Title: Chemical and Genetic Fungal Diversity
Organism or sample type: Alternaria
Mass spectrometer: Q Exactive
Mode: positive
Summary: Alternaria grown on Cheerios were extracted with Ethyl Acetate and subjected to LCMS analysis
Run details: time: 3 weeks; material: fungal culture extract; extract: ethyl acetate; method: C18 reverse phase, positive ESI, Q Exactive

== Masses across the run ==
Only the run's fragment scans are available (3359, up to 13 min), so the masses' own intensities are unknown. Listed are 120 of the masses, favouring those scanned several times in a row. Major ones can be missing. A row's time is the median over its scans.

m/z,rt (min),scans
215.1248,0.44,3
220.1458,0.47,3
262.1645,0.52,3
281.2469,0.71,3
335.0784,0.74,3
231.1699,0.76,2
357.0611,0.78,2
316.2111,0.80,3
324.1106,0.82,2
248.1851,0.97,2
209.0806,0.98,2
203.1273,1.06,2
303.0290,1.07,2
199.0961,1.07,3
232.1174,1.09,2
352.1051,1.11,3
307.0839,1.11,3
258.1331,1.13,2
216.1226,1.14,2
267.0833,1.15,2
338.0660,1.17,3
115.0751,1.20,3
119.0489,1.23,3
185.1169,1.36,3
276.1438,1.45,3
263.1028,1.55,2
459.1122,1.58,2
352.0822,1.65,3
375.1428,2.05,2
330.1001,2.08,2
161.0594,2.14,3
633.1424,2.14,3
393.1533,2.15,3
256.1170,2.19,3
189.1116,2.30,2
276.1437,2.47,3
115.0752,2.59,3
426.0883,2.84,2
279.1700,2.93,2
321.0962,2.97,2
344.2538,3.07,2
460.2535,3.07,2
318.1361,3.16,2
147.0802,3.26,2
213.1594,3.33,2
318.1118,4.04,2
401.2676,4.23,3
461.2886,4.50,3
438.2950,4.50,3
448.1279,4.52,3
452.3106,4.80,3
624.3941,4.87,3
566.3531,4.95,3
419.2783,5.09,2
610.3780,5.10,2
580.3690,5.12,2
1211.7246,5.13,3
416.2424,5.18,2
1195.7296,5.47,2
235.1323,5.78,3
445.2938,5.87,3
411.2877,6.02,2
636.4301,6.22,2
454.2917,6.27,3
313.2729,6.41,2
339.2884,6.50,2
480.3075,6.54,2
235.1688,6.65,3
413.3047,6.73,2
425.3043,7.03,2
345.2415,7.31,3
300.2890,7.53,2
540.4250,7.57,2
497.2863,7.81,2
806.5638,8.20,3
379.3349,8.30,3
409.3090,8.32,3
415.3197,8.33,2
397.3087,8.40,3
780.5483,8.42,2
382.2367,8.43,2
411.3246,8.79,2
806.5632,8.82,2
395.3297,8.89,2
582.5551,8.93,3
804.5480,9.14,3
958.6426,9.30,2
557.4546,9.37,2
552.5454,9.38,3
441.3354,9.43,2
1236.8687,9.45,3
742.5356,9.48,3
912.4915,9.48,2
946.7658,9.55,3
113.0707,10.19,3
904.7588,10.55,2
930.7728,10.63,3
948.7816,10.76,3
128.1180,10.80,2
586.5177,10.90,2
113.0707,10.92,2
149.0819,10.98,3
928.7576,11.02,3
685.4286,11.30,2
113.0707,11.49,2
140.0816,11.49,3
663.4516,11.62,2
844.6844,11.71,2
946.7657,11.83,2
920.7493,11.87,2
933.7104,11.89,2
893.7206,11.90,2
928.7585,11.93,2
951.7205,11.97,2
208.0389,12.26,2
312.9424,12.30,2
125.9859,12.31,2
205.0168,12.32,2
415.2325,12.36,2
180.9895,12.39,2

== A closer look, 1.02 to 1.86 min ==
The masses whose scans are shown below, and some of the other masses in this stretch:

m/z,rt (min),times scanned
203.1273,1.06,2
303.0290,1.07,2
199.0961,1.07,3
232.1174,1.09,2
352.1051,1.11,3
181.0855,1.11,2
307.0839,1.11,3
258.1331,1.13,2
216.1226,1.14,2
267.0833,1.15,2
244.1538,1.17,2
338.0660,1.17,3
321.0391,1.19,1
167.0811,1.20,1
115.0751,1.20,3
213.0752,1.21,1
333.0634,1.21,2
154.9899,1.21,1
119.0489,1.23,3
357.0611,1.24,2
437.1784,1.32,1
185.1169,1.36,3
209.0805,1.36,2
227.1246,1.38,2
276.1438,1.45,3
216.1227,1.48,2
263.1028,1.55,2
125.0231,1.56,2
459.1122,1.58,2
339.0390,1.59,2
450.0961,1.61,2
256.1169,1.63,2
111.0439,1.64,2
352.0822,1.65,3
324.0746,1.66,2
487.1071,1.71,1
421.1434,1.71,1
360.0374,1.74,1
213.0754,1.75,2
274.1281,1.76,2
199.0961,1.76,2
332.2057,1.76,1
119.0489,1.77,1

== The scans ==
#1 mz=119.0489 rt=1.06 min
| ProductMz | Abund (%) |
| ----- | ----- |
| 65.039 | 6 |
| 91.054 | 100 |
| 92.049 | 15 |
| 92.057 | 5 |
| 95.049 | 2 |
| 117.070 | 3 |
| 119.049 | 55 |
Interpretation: Ion formula C8H7O+; adduct and structure open. Estimated probability 0.99.
Peak assignments: 65.039: C5H5+ (C3H2O lost); 91.054: C7H7+ (CO lost); 119.049: precursor

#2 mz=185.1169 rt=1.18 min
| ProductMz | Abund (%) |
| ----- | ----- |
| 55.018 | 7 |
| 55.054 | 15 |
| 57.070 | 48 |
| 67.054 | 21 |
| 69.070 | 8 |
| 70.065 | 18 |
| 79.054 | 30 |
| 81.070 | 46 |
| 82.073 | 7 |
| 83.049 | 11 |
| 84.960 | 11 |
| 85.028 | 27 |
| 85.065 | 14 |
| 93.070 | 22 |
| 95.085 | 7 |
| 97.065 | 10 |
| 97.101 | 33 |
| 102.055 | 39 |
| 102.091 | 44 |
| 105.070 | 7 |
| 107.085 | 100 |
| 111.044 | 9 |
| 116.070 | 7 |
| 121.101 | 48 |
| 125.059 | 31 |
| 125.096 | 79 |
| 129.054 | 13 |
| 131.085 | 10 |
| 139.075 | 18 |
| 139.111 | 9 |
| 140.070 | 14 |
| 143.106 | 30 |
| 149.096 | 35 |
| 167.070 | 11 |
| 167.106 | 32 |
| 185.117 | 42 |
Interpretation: Precursor loses H2O to 167.106, 2 H2O to 149.096, C2H4O2 to 125.096, CH2O2 + H2O to 121.101. By mass alone: 143.106 C8H15O2+, 140.070 C7H10NO2+, 139.111 C9H15O+, 129.054 C6H9O3+, 125.096 C8H13O+, 125.059 C7H9O2+, 121.101 C9H13+, 116.070 C5H10NO2+, 111.044 C6H7O2+, 107.085 C8H11+, 97.101 C7H13+, 97.065 C6H9O+, 95.085 C7H11+, 93.070 C7H9+, 85.065 C5H9O+, 85.028 C4H5O2+, 83.049 C5H7O+, 81.070 C6H9+, 79.054 C6H7+, 69.070 C5H9+, 67.054 C5H7+, 57.070 C4H9+, 55.054 C4H7+, 55.018 C3H3O+.

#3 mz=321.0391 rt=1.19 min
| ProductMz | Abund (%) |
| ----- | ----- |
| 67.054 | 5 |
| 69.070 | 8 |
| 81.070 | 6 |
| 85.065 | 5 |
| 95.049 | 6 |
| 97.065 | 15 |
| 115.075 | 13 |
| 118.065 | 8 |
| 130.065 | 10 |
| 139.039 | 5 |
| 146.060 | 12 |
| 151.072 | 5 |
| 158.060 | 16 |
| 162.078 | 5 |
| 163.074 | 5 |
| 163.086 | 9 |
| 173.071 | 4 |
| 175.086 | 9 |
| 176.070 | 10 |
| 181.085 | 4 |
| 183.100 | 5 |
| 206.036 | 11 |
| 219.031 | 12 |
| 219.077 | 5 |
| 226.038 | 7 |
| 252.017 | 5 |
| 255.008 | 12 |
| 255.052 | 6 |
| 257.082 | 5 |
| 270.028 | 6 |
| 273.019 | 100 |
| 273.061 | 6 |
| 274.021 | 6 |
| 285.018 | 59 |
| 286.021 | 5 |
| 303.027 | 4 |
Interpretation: Tentatively NC(=O)c1ccc(C(O)C(CO)NC(=O)C(Cl)Cl)cc1 or a related isomer (C12H14Cl2N2O4, [M+H]+). Estimated probability 0.50.
Peak assignments: 67.054: C5H7+; 69.070: C5H9+; 81.070: C6H9+; 85.065: C5H9O+; 95.049: C6H7O+; 97.065: C6H9O+; 115.075: C6H11O2+; 118.065: C8H8N+; 130.065: C9H8N+; 139.039: C7H7O3+; 146.060: C9H8NO+; 158.060: C10H8NO+; 163.074: C10H11O2+; 163.086: C9H11N2O+; 173.071: C10H9N2O+; 175.086: C10H11N2O+; 176.070: C10H10NO2+; 181.085: C10H13O3+; 206.036: C11H9ClNO+; 219.031: C11H8ClN2O+; 255.008: C11H9Cl2N2O+; 255.052: C11H12ClN2O3+ (CH3ClO lost); 273.019: C11H11Cl2N2O2+ (CH4O2 lost); 285.018: C12H11Cl2N2O2+ (2 H2O lost)
Ranked candidates for C12H14Cl2N2O4 [M+H]+: 0.36 NC(=O)c1ccc(C(O)C(CO)NC(=O)C(Cl)Cl)cc1; 0.03 O=CNc1ccc(C(O)C(CO)NC(=O)C(Cl)Cl)cc1 (in silico); 0.61 none of these

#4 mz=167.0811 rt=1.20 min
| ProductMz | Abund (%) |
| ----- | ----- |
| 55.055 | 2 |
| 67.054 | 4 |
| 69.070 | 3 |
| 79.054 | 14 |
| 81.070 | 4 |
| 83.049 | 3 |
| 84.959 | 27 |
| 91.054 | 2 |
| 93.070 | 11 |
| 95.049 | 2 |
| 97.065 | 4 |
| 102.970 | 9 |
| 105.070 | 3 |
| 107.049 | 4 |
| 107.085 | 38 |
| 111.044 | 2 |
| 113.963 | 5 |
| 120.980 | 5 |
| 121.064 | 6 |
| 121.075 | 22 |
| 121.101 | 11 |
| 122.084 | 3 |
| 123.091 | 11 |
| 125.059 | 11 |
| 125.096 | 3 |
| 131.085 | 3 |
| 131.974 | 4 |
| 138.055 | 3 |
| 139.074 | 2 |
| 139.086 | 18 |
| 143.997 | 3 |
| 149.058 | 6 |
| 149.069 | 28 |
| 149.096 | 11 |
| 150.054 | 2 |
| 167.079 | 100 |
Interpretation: Precursor loses CO to 139.086, CO2 to 123.091, CH2O2 to 121.075. By mass alone: 139.086 C7H11N2O+, 138.055 C7H8NO2+, 131.085 C10H11+, 125.059 C7H9O2+, 123.091 C7H11N2+, 121.075 C7H9N2+, 121.064 C8H9O+, 107.049 C7H7O+, 105.070 C8H9+, 97.065 C6H9O+, 95.049 C6H7O+, 93.070 C7H9+, 91.054 C7H7+, 83.049 C5H7O+, 81.070 C6H9+, 79.054 C6H7+, 69.070 C5H9+, 67.054 C5H7+.

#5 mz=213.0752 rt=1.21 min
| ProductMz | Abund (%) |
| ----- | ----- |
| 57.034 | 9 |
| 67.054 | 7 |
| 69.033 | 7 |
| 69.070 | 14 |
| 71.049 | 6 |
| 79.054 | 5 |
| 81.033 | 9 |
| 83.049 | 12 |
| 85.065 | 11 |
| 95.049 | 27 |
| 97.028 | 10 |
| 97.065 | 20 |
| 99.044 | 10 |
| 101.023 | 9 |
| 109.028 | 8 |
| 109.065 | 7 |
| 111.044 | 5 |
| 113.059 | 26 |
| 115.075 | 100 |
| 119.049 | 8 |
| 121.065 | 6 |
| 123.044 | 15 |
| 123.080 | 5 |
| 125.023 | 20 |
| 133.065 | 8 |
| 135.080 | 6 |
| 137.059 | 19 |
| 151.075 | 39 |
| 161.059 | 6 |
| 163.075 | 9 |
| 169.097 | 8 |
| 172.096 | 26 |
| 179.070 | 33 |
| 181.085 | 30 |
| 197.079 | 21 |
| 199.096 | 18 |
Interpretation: Ion C10H13O5+, likely [M+H]+ of C10H12O5; structure open. Estimated probability 0.74.
Peak assignments: 57.034: C3H5O+; 67.054: C5H7+; 69.033: C4H5O+; 69.070: C5H9+; 71.049: C4H7O+; 79.054: C6H7+; 81.033: C5H5O+; 83.049: C5H7O+; 85.065: C5H9O+; 95.049: C6H7O+; 97.028: C5H5O2+; 97.065: C6H9O+; 99.044: C5H7O2+; 101.023: C4H5O3+; 109.028: C6H5O2+; 109.065: C7H9O+; 111.044: C6H7O2+; 113.059: C6H9O2+; 115.075: C6H11O2+ (C4H2O3 lost); 119.049: C8H7O+ (C2H6O4 lost); 121.065: C8H9O+ (C2H4O4 lost); 123.044: C7H7O2+ (C3H6O3 lost); 123.080: C8H11O+ (C2H2O4 lost); 125.023: C6H5O3+ (C4H8O2 lost); 133.065: C9H9O+ (CH4O4 lost); 135.080: C9H11O+ (CH2O4 lost); 137.059: C8H9O2+ (C2H4O3 lost); 151.075: C9H11O2+ (CH2O3 lost)

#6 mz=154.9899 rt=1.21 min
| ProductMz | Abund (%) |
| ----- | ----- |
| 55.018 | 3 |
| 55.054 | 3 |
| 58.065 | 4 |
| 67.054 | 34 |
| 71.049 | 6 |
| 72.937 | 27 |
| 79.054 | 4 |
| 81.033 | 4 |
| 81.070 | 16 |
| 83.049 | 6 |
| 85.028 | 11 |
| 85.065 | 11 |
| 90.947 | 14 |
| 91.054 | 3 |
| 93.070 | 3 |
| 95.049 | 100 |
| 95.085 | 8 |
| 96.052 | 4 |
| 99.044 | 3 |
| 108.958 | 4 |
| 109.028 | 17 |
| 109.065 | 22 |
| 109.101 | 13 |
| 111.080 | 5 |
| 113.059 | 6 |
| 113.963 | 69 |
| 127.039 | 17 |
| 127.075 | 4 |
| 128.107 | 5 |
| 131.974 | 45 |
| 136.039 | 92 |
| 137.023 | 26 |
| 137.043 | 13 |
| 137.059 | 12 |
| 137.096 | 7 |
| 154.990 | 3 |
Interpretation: Probably not a sample metabolite as such: iron adduct ion, FeC4H7N2O+. A better scan would help confirm this. Estimated probability 0.92.

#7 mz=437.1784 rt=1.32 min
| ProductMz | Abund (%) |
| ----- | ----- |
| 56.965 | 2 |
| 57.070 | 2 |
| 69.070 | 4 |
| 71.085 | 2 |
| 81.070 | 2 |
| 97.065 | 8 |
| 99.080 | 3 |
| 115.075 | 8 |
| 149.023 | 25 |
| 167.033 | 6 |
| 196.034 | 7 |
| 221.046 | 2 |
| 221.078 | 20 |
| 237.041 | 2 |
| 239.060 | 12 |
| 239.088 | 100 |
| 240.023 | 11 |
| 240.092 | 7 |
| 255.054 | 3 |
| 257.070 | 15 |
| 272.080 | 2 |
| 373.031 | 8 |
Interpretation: By mass alone: 115.075 C6H11O2+, 97.065 C6H9O+.

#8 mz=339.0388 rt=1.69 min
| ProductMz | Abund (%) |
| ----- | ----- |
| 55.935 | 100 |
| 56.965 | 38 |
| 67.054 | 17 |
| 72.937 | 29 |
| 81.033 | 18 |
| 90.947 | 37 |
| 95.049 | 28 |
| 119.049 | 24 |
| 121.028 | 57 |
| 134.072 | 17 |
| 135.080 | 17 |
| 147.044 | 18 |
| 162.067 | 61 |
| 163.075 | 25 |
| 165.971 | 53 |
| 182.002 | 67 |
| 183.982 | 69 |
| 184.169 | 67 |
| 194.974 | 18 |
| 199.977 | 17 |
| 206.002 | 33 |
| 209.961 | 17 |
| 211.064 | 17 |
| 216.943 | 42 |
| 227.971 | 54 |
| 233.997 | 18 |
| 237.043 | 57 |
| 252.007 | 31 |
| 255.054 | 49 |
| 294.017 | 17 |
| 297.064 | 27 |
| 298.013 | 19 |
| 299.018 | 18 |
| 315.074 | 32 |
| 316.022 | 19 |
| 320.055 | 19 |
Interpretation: Probably not a sample metabolite as such: iron adduct ion, FeC13H17NO6+. Estimated probability 0.80.

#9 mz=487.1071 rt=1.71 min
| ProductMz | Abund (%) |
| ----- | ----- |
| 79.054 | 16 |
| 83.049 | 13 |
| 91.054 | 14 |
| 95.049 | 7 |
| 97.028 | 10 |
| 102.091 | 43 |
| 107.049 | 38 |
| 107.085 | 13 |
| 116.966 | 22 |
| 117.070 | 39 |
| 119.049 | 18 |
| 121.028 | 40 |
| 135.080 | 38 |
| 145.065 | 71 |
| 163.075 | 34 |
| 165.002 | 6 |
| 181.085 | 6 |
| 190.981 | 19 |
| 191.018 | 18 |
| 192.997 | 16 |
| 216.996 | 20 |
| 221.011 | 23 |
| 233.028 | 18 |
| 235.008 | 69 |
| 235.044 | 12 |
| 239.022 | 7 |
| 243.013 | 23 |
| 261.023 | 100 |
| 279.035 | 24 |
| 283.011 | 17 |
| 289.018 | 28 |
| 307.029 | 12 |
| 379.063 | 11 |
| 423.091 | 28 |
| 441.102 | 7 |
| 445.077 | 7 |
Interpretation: Precursor loses CH2O2 + H2O to 423.091. By mass alone: 135.080 C9H11O+, 117.070 C9H9+, 107.085 C8H11+, 107.049 C7H7O+, 102.091 C5H12NO+, 97.028 C5H5O2+, 95.049 C6H7O+, 91.054 C7H7+, 83.049 C5H7O+, 79.054 C6H7+.

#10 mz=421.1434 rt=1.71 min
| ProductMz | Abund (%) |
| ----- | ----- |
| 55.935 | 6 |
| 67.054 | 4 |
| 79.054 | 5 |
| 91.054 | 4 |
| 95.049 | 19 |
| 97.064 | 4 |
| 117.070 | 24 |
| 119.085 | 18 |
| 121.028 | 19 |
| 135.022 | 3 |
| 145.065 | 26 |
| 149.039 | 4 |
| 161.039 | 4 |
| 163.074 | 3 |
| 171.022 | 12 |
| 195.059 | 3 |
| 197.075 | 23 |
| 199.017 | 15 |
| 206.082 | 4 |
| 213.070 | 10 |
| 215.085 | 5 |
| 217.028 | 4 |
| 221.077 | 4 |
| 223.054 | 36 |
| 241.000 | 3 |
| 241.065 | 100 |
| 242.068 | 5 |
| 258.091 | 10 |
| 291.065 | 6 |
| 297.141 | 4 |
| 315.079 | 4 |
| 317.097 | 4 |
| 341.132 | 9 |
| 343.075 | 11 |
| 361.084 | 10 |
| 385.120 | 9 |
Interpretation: By mass alone: 119.085 C9H11+, 117.070 C9H9+, 95.049 C6H7O+. Formula candidates: C28H21O4+, score 0.24.

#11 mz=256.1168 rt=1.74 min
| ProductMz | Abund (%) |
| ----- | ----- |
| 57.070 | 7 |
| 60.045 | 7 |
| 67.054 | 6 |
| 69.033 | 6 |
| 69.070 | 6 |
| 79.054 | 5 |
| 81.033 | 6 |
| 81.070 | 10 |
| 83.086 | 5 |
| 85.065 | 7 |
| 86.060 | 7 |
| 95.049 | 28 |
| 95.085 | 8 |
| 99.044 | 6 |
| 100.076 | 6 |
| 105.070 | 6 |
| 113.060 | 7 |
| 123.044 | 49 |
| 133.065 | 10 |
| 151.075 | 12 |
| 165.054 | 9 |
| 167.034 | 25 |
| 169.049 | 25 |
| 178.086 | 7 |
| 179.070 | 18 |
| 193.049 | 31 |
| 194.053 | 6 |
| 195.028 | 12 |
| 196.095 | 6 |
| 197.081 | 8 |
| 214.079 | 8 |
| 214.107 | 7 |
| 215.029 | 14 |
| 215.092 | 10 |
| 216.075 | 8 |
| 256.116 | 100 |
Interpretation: Tentative composition C12H18NO5+. A better scan would help confirm this. Estimated probability 0.72.
Peak assignments: 57.070: C4H9+; 60.045: C2H6NO+; 67.054: C5H7+; 69.033: C4H5O+; 69.070: C5H9+; 79.054: C6H7+; 81.033: C5H5O+; 81.070: C6H9+; 83.086: C6H11+; 85.065: C5H9O+; 86.060: C4H8NO+; 95.049: C6H7O+; 95.085: C7H11+; 99.044: C5H7O2+; 100.076: C5H10NO+; 105.070: C8H9+; 113.060: C6H9O2+; 123.044: C7H7O2+; 133.065: C9H9O+; 151.075: C9H11O2+; 165.054: C9H9O3+ (C3H9NO2 lost); 167.034: C8H7O4+ (C4H11NO lost); 169.049: C8H9O4+ (C4H9NO lost); 178.086: C10H12NO2+ (C2H6O3 lost); 179.070: C10H11O3+ (C2H7NO2 lost); 193.049: C10H9O4+; 197.081: C10H13O4+ (C2H5NO lost); 214.107: C10H16NO4+ (C2H2O lost); 256.116: precursor

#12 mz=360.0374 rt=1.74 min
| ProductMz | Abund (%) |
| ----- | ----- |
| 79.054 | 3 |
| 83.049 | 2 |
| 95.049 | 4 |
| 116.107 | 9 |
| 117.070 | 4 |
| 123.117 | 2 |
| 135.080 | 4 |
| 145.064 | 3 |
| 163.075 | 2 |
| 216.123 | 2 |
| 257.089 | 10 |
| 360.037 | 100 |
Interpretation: By mass alone: 135.080 C9H11O+, 123.117 C9H15+, 117.070 C9H9+, 116.107 C6H14NO+, 95.049 C6H7O+, 83.049 C5H7O+, 79.054 C6H7+. Formula candidates: C12H17ClNNaO6P+, score 0.10.

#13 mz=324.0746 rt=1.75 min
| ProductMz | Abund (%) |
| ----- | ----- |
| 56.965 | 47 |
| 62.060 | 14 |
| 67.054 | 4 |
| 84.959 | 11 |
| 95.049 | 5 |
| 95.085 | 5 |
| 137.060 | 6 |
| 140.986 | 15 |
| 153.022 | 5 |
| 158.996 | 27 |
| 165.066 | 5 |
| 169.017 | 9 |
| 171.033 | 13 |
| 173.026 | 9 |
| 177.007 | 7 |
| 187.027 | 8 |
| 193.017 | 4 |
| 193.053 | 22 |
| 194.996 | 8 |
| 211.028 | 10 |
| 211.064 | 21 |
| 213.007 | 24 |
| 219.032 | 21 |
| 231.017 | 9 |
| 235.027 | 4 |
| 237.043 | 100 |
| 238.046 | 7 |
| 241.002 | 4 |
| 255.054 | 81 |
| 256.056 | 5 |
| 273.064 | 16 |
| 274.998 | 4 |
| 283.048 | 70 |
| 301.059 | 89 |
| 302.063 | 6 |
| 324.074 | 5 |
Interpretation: Likely metal adduct ion. Estimated probability 0.71.

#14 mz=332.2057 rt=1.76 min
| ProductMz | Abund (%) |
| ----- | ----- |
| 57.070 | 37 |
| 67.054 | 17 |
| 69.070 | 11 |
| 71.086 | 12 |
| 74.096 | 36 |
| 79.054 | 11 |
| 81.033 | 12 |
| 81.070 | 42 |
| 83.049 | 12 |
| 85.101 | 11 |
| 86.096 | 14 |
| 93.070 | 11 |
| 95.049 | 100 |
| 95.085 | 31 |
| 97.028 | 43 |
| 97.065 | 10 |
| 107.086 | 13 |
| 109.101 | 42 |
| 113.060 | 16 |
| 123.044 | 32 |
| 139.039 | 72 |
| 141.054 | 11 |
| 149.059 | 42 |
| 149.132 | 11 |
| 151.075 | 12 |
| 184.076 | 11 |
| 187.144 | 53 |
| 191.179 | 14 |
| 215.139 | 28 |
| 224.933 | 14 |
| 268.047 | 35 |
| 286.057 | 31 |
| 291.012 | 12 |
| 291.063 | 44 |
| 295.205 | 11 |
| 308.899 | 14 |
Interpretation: Tentative composition C16H30NO6+. A better scan would help confirm this. Estimated probability 0.76.
Peak assignments: 57.070: C4H9+; 67.054: C5H7+; 69.070: C5H9+; 71.086: C5H11+; 79.054: C6H7+; 81.033: C5H5O+; 81.070: C6H9+; 83.049: C5H7O+; 85.101: C6H13+; 93.070: C7H9+; 95.049: C6H7O+; 95.085: C7H11+; 97.028: C5H5O2+; 97.065: C6H9O+; 107.086: C8H11+; 109.101: C8H13+; 113.060: C6H9O2+; 123.044: C7H7O2+; 139.039: C7H7O3+; 141.054: C7H9O3+; 149.059: C9H9O2+; 149.132: C11H17+; 151.075: C9H11O2+; 191.179: C14H23+

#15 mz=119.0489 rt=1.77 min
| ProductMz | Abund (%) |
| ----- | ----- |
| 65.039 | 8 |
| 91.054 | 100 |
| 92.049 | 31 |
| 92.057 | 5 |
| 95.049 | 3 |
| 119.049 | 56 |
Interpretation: Ion formula C8H7O+; adduct and structure open. Estimated probability 0.99.
Peak assignments: 65.039: C5H5+ (C3H2O lost); 91.054: C7H7+ (CO lost); 119.049: precursor

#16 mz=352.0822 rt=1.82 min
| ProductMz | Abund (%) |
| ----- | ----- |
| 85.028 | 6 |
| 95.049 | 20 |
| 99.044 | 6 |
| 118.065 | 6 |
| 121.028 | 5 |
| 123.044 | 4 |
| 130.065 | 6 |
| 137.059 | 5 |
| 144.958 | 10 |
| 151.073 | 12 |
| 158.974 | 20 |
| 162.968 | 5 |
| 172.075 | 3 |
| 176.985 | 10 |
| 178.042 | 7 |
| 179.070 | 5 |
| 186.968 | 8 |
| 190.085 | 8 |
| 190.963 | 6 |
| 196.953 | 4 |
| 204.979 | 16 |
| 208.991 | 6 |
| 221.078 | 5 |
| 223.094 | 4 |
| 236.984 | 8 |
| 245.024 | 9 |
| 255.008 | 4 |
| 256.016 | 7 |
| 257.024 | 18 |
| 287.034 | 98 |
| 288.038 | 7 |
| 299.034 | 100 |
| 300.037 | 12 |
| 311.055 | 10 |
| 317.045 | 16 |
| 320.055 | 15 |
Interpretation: Ion C13H20Cl2N3O4+, likely [M+NH4]+ of C13H16Cl2N2O4; structure open. Estimated probability 0.86.
Peak assignments: 85.028: C4H5O2+; 95.049: C6H7O+; 99.044: C5H7O2+; 118.065: C8H8N+; 121.028: C7H5O2+; 123.044: C7H7O2+; 130.065: C9H8N+; 137.059: C8H9O2+; 151.073: C7H9N3O+•; 178.042: C10H9ClN+; 179.070: C10H11O3+; 190.085: C11H12NO2+; 208.991: C11H7Cl2+; 245.024: C10H11Cl2N2O+; 255.008: C11H9Cl2N2O+; 257.024: C11H11Cl2N2O+; 287.034: C12H13Cl2N2O2+; 299.034: C13H13Cl2N2O2+ (2 H2O + NH3 lost); 311.055: C11H17Cl2N2O4+ (C2H3N lost); 317.045: C13H15Cl2N2O3+ (H2O + NH3 lost); 320.055: C12H16Cl2N3O3+ (CH4O lost)
Ranked candidates for C13H16Cl2N2O4 [M+NH4]+: 0.47 CC(=O)Nc1ccc(C(O)C(CO)NC(=O)C(Cl)Cl)cc1; 0.53 none of these

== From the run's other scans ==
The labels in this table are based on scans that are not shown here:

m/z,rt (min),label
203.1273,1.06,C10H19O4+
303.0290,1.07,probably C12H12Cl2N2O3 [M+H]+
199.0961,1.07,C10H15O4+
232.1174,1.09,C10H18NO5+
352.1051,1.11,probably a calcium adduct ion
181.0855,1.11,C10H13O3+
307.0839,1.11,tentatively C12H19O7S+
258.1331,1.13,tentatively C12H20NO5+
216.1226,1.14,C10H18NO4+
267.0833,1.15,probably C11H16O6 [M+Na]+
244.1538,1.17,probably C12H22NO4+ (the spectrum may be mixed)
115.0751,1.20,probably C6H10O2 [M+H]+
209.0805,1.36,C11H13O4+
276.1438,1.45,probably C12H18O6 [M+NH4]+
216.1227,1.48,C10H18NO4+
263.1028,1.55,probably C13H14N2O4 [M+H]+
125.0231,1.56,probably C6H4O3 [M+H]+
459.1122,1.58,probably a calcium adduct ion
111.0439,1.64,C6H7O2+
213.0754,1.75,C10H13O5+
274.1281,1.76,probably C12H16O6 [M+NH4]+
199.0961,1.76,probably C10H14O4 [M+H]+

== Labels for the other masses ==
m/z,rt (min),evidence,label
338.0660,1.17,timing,probably [M+NH4]+ of the molecule that gives 321.0391 (tentatively NC(=O)c1ccc(C(O)C(CO)NC(=O)C(Cl)Cl)cc1 or an isomer)
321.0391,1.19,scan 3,"tentatively NC(=O)c1ccc(C(O)C(CO)NC(=O)C(Cl)Cl)cc1 or an isomer, C12H14Cl2N2O4 [M+H]+"
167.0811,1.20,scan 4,unlabelled
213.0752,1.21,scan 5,probably C10H12O5 [M+H]+
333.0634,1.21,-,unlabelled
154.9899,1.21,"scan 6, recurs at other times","probably an iron adduct ion (perhaps background, or a peak's tail)"
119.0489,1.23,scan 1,C8H7O+
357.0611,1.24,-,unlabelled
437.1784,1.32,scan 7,unlabelled
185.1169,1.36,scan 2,unlabelled
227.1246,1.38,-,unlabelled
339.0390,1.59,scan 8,probably an iron adduct ion
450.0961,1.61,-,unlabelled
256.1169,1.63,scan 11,tentatively C12H18NO5+
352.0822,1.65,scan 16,probably C13H16Cl2N2O4 [M+NH4]+
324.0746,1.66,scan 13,probably a metal adduct ion
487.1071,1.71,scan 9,unlabelled
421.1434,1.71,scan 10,unlabelled
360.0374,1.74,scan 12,unlabelled
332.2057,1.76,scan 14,tentatively C16H30NO6+
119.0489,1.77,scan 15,C8H7O+

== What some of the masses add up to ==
- At 1.19 min, 2 masses probably come from one molecule, tentatively NC(=O)c1ccc(C(O)C(CO)NC(=O)C(Cl)Cl)cc1 or an isomer (C12H14Cl2N2O4): 321.0391 [M+H]+ and 338.0660 [M+NH4]+.